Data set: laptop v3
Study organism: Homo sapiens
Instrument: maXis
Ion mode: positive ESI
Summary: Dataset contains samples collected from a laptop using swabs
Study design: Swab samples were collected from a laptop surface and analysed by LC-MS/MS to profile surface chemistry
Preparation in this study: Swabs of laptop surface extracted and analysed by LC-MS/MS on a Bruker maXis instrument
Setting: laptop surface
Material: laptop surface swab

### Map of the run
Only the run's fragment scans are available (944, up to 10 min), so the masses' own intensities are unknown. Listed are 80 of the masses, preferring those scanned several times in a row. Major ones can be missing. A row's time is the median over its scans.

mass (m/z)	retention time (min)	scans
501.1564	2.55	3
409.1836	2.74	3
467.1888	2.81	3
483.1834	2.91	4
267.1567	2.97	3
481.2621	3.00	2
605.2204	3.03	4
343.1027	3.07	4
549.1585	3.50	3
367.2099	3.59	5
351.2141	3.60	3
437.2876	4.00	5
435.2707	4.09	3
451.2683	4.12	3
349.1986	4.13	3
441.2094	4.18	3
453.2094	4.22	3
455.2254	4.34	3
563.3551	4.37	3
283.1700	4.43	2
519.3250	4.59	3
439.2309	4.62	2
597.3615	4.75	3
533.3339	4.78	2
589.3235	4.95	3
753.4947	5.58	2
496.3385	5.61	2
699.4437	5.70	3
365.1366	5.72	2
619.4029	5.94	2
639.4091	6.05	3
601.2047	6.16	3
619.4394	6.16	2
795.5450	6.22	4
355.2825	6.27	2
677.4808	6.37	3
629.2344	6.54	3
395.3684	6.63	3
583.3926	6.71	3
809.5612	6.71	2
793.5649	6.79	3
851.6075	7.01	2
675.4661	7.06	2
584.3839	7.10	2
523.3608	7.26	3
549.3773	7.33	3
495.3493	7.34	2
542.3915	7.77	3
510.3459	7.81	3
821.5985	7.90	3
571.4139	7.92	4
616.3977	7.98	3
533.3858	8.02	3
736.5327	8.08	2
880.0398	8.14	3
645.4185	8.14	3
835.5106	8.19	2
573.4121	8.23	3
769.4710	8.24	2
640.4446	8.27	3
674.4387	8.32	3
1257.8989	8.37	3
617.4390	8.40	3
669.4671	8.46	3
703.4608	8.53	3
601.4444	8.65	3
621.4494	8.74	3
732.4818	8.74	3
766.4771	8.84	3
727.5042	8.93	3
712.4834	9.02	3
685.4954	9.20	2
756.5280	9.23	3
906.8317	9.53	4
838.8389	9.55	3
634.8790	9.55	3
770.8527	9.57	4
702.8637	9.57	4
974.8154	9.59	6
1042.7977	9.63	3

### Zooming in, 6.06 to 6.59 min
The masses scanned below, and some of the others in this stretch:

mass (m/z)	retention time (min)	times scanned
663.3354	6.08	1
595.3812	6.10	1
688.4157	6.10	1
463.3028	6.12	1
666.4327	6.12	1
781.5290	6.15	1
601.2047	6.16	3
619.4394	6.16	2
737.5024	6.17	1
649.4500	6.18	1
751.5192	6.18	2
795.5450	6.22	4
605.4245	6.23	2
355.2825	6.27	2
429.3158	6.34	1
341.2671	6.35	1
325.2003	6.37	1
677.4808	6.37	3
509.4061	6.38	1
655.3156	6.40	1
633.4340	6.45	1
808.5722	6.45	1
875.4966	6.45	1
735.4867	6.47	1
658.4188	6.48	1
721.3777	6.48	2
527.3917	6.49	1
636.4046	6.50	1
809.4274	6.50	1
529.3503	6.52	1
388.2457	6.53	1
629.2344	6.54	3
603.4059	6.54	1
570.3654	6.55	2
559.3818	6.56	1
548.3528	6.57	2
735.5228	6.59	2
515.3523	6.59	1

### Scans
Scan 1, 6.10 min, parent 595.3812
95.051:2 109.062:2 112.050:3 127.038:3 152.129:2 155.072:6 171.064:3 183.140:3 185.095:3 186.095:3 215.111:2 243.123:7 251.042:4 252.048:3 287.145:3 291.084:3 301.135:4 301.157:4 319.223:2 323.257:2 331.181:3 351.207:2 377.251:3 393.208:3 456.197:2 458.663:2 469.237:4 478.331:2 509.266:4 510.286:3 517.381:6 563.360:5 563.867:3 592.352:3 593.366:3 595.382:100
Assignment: The ion is C31H56NaO9+. A better scan would help confirm this.

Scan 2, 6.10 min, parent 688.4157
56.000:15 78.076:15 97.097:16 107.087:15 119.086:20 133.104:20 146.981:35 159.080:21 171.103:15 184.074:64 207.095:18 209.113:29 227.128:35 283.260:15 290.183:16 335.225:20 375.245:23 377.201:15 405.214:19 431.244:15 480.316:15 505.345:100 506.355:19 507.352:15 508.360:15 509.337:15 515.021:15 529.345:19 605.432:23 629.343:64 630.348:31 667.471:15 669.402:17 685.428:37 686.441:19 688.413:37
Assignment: Tentatively the lipid PC 25:1;O2 (C33H64NO10P, [M+Na]+). (p = 0.53).
Peaks: 688.413 C33H64NNaO10P+ (precursor); 629.343 C30H55NaO10P+ (C3H9N lost); 529.345 C32H50O4P+; 509.337 C27H51NaO5P+; 431.244 C21H38NO6P+•; 335.225 C23H29NO+•; 227.128 C12H19O4+; 171.103 C9H15O3+; 159.080 C11H11O+; 146.981 C2H5NaO4P+; 119.086 C9H11+

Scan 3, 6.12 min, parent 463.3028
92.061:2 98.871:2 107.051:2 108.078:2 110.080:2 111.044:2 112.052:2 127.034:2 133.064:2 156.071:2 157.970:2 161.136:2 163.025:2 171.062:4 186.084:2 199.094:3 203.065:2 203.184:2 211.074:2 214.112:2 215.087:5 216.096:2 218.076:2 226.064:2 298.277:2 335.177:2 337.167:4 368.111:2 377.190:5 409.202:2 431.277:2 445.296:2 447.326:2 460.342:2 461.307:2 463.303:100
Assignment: Ion formula probably C25H44NaO6+.

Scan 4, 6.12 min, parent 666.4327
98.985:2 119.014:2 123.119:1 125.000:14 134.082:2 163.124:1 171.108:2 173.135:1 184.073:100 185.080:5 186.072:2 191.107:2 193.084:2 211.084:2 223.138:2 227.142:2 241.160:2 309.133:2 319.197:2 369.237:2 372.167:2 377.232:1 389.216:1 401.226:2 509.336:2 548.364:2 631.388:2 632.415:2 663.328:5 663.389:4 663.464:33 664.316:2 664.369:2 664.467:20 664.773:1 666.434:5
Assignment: Appears at about the same time as scan 2, and together they fit one molecule, C33H64NO10P, as [M+Na]+ there and [M+H]+ here. Likely the lipid PC 25:1;O2 (C33H64NO10P, [M+H]+). (p = 0.78).
Peaks: 666.434 C33H65NO10P+ (precursor); 184.073 C5H15NO4P+; 125.000 C2H6O4P+

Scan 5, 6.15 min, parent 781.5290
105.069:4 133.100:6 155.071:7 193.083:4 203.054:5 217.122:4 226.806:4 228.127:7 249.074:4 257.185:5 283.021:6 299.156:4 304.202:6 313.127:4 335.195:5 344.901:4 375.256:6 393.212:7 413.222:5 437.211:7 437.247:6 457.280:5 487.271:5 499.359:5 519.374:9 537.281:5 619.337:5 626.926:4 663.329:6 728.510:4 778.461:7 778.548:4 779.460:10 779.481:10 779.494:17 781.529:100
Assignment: Fragments with one fitting formula: 155.071 C8H11O3+, 133.100 C10H13+. Formula: undetermined. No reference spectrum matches.

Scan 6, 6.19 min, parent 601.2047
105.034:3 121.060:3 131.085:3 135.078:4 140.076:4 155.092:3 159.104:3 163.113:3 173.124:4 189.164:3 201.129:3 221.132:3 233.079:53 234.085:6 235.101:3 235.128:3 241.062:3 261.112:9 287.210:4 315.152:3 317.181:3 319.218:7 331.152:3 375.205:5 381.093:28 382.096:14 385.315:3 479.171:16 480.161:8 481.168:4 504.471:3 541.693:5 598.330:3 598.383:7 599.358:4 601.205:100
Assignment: Fragments with one fitting formula: 163.113 C11H15O+, 131.085 C10H11+. Formula: undetermined. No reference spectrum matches.

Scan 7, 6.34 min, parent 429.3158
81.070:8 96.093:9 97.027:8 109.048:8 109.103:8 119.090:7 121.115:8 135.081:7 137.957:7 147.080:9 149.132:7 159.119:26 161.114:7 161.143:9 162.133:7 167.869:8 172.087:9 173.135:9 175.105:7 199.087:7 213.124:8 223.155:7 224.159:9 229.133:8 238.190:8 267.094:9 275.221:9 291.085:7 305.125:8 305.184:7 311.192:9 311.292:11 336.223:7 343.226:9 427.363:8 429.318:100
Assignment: Fragments with one fitting formula: 149.132 C11H17+, 81.070 C6H9+. Formula: undetermined. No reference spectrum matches.

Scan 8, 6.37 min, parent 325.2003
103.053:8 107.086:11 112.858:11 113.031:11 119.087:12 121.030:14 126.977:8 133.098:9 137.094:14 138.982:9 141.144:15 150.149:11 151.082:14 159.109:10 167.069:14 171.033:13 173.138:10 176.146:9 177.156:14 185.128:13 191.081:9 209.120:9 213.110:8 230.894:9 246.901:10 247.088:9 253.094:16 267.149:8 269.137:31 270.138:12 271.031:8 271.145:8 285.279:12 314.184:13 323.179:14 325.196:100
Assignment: Losses from the precursor: C4H8 to 269.137. Fragments with one fitting formula: 107.086 C8H11+. Formula: undetermined. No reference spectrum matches.

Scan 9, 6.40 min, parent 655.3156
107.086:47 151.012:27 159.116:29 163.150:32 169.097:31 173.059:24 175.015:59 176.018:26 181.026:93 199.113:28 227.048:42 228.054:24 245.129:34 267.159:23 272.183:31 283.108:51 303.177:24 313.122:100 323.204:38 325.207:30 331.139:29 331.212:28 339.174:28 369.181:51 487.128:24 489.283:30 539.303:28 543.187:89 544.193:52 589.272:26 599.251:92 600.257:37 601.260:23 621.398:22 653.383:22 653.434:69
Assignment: Losses from the precursor: C4H8 to 599.251, C12H20O10 to 331.212. Fragments with one fitting formula: 159.116 C12H15+, 107.086 C8H11+. Formula: undetermined. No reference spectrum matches.

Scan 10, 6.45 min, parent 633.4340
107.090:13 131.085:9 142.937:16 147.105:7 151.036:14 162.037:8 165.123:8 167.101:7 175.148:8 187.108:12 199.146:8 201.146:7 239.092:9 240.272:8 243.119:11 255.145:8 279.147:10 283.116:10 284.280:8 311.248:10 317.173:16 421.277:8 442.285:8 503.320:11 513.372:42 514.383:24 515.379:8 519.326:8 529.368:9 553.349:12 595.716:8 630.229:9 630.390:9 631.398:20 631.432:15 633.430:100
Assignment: Fragments with one fitting formula: 165.123 C6H17N2O3+, 131.085 C10H11+. Formula: undetermined. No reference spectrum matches.

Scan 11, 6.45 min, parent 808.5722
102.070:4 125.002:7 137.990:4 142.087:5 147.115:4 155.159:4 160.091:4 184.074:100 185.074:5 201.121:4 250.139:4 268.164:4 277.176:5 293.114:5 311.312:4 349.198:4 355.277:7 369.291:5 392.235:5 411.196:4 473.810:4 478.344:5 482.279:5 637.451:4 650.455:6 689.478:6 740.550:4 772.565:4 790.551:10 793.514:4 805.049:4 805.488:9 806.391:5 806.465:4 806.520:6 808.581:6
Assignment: Ion C42H83NO11P+, likely [M+H]+ of C42H82NO11P; structure open. (p = 0.83). Class: Glycerophospholipids.
Possible structures (probability): CCCCCCCCCCCCCCCC(=O)OCC(COP(=O)([O-])OCC[N+](C)(C)C)OC(=O)CCCCCCCC1OOC(CCCCCCCC)O1 as [M+H]+, p=43%; CCCCCCCCCCCCCCCC(=O)OCC(COP(=O)(O)OCC[N+](C)(C)C)OC(=O)CCCCCCCC1OOOC1CCCCCCCC as [M]+, p=6%; something else, p=51%
Peaks: 293.114 C12H22O6P+; 184.074 C5H15NO4P+; 142.087 C7H12NO2+

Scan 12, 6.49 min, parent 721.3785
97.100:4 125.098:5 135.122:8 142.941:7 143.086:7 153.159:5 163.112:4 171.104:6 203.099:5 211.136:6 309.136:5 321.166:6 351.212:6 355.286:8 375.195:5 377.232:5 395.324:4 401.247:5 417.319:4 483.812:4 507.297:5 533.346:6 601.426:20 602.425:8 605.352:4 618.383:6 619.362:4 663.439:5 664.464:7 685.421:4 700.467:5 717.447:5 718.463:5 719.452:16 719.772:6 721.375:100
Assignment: Fragments with one fitting formula: 163.112 C11H15O+, 143.086 C11H11+. Formula: undetermined. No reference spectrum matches.

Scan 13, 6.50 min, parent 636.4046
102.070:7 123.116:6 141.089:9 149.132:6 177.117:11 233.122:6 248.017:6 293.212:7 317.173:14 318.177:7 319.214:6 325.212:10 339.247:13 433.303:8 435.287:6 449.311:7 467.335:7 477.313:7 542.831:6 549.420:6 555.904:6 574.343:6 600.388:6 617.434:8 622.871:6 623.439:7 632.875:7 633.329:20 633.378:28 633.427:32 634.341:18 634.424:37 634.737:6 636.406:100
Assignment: Fragments with one fitting formula: 149.132 C11H17+, 123.116 C9H15+. Formula: undetermined. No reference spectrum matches.

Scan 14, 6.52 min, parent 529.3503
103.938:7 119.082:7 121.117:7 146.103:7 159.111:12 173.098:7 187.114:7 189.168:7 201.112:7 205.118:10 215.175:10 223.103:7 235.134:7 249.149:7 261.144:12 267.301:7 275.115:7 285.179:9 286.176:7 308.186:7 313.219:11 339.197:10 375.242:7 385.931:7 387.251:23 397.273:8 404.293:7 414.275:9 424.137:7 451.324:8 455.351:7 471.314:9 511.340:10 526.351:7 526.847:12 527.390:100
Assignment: Ion formula probably C32H49O6+. A better scan would help confirm this. Much of the strong signal is not assigned to this ion.

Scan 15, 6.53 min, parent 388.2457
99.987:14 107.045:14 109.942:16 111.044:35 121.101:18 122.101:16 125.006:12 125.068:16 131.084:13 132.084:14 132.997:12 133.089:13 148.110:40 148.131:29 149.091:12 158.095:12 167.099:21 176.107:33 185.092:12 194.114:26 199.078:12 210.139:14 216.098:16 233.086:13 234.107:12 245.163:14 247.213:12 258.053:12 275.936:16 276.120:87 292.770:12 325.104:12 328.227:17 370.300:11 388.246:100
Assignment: Fragments with one fitting formula: 149.091 C5H13N2O3+, 121.101 C9H13+, 111.044 C6H7O2+. Formula: undetermined. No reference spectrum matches.

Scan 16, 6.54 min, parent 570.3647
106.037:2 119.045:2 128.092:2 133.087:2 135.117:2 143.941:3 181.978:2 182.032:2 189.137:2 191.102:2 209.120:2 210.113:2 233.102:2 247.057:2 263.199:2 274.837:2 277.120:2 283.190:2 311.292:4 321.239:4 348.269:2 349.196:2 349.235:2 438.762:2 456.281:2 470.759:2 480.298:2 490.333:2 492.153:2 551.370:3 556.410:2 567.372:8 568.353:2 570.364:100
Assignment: Fragments with one fitting formula: 135.117 C10H15+, 133.087 C6H13O3+. Formula: undetermined. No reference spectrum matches.

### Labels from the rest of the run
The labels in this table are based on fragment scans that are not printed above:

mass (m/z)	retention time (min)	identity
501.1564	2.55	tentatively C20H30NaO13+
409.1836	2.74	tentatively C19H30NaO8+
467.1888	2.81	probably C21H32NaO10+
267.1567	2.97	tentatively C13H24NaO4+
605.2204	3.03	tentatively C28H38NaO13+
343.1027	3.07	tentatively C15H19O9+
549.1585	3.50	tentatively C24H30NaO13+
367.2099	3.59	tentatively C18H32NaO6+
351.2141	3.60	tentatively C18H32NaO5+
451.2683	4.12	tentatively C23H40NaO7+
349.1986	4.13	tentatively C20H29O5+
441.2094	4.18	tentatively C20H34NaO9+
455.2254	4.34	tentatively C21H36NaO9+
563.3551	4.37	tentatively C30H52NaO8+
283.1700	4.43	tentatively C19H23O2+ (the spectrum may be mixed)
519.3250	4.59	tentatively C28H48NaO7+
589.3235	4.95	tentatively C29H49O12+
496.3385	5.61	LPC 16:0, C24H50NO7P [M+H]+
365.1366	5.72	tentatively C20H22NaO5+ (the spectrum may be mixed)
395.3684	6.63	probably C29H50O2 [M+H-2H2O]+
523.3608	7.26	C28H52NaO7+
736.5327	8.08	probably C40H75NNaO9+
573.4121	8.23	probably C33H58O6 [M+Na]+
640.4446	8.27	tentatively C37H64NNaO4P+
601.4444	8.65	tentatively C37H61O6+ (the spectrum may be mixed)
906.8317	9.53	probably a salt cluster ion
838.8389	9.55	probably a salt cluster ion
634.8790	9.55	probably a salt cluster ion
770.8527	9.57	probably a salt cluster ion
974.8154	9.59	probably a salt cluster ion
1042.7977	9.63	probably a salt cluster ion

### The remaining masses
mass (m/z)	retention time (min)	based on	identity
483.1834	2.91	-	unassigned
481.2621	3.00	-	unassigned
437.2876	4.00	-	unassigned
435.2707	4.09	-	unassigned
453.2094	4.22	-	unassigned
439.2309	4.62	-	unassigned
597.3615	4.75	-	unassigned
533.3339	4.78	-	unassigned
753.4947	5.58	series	probably an ethoxylated polymer, in a series 44.026 Da apart in neutral mass
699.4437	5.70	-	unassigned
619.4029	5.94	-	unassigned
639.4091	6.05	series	probably an ethoxylated polymer, in a series 44.026 Da apart in neutral mass
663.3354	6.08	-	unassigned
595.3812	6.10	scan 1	probably C31H56NaO9+, in a PEG-type series, so probably a contaminant
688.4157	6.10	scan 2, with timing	probably [M+Na]+ of the molecule that gives 666.4327 (likely PC 25:1;O2)
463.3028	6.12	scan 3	tentatively C25H44NaO6+
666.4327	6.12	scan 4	likely PC 25:1;O2, C33H64NO10P [M+H]+
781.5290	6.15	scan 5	unassigned
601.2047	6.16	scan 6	unassigned
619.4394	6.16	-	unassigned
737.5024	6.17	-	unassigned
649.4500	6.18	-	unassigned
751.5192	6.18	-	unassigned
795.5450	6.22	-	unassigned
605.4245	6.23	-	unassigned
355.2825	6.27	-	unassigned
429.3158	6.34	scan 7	unassigned
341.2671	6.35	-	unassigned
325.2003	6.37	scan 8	unassigned
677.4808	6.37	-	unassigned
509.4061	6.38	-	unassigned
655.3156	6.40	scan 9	unassigned
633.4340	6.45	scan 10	unassigned
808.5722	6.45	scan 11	probably C42H82NO11P [M+H]+
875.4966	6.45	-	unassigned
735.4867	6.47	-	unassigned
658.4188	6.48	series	probably an ethoxylated polymer, in a series 44.026 Da apart in neutral mass
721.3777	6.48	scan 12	unassigned
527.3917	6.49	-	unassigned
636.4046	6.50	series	probably an ethoxylated polymer, in a series 44.026 Da apart in neutral mass
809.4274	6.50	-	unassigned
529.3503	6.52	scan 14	tentatively C32H49O6+ (the spectrum may be mixed)
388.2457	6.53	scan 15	unassigned
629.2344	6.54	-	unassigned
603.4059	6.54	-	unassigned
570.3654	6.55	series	probably an ethoxylated polymer, in a series 44.026 Da apart in neutral mass
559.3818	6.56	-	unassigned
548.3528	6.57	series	probably an ethoxylated polymer, in a series 44.026 Da apart in neutral mass
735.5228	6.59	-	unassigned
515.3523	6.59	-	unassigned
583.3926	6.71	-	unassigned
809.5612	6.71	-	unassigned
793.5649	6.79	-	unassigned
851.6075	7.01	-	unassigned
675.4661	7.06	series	probably an ethoxylated polymer, in a series 44.026 Da apart in neutral mass
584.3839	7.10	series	probably an ethoxylated polymer, in a series 44.026 Da apart in neutral mass
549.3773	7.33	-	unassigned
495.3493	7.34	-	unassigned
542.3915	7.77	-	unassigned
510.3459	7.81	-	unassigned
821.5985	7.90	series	probably an ethoxylated polymer, in a series 44.026 Da apart in neutral mass
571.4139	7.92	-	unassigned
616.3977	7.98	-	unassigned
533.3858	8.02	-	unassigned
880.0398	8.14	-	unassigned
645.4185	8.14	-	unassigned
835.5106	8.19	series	probably an ethoxylated polymer, in a series 44.026 Da apart in neutral mass
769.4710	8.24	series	probably an ethoxylated polymer, in a series 44.026 Da apart in neutral mass
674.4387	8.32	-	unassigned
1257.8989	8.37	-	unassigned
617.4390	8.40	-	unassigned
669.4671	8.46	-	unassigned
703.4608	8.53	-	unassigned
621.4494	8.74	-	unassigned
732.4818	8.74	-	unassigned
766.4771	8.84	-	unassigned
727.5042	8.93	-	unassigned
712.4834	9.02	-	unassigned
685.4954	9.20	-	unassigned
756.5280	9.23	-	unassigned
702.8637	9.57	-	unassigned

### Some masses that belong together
- At 6.12 min, 2 masses probably come from one molecule, likely PC 25:1;O2 (C33H64NO10P): 666.4327 [M+H]+ and 688.4157 [M+Na]+.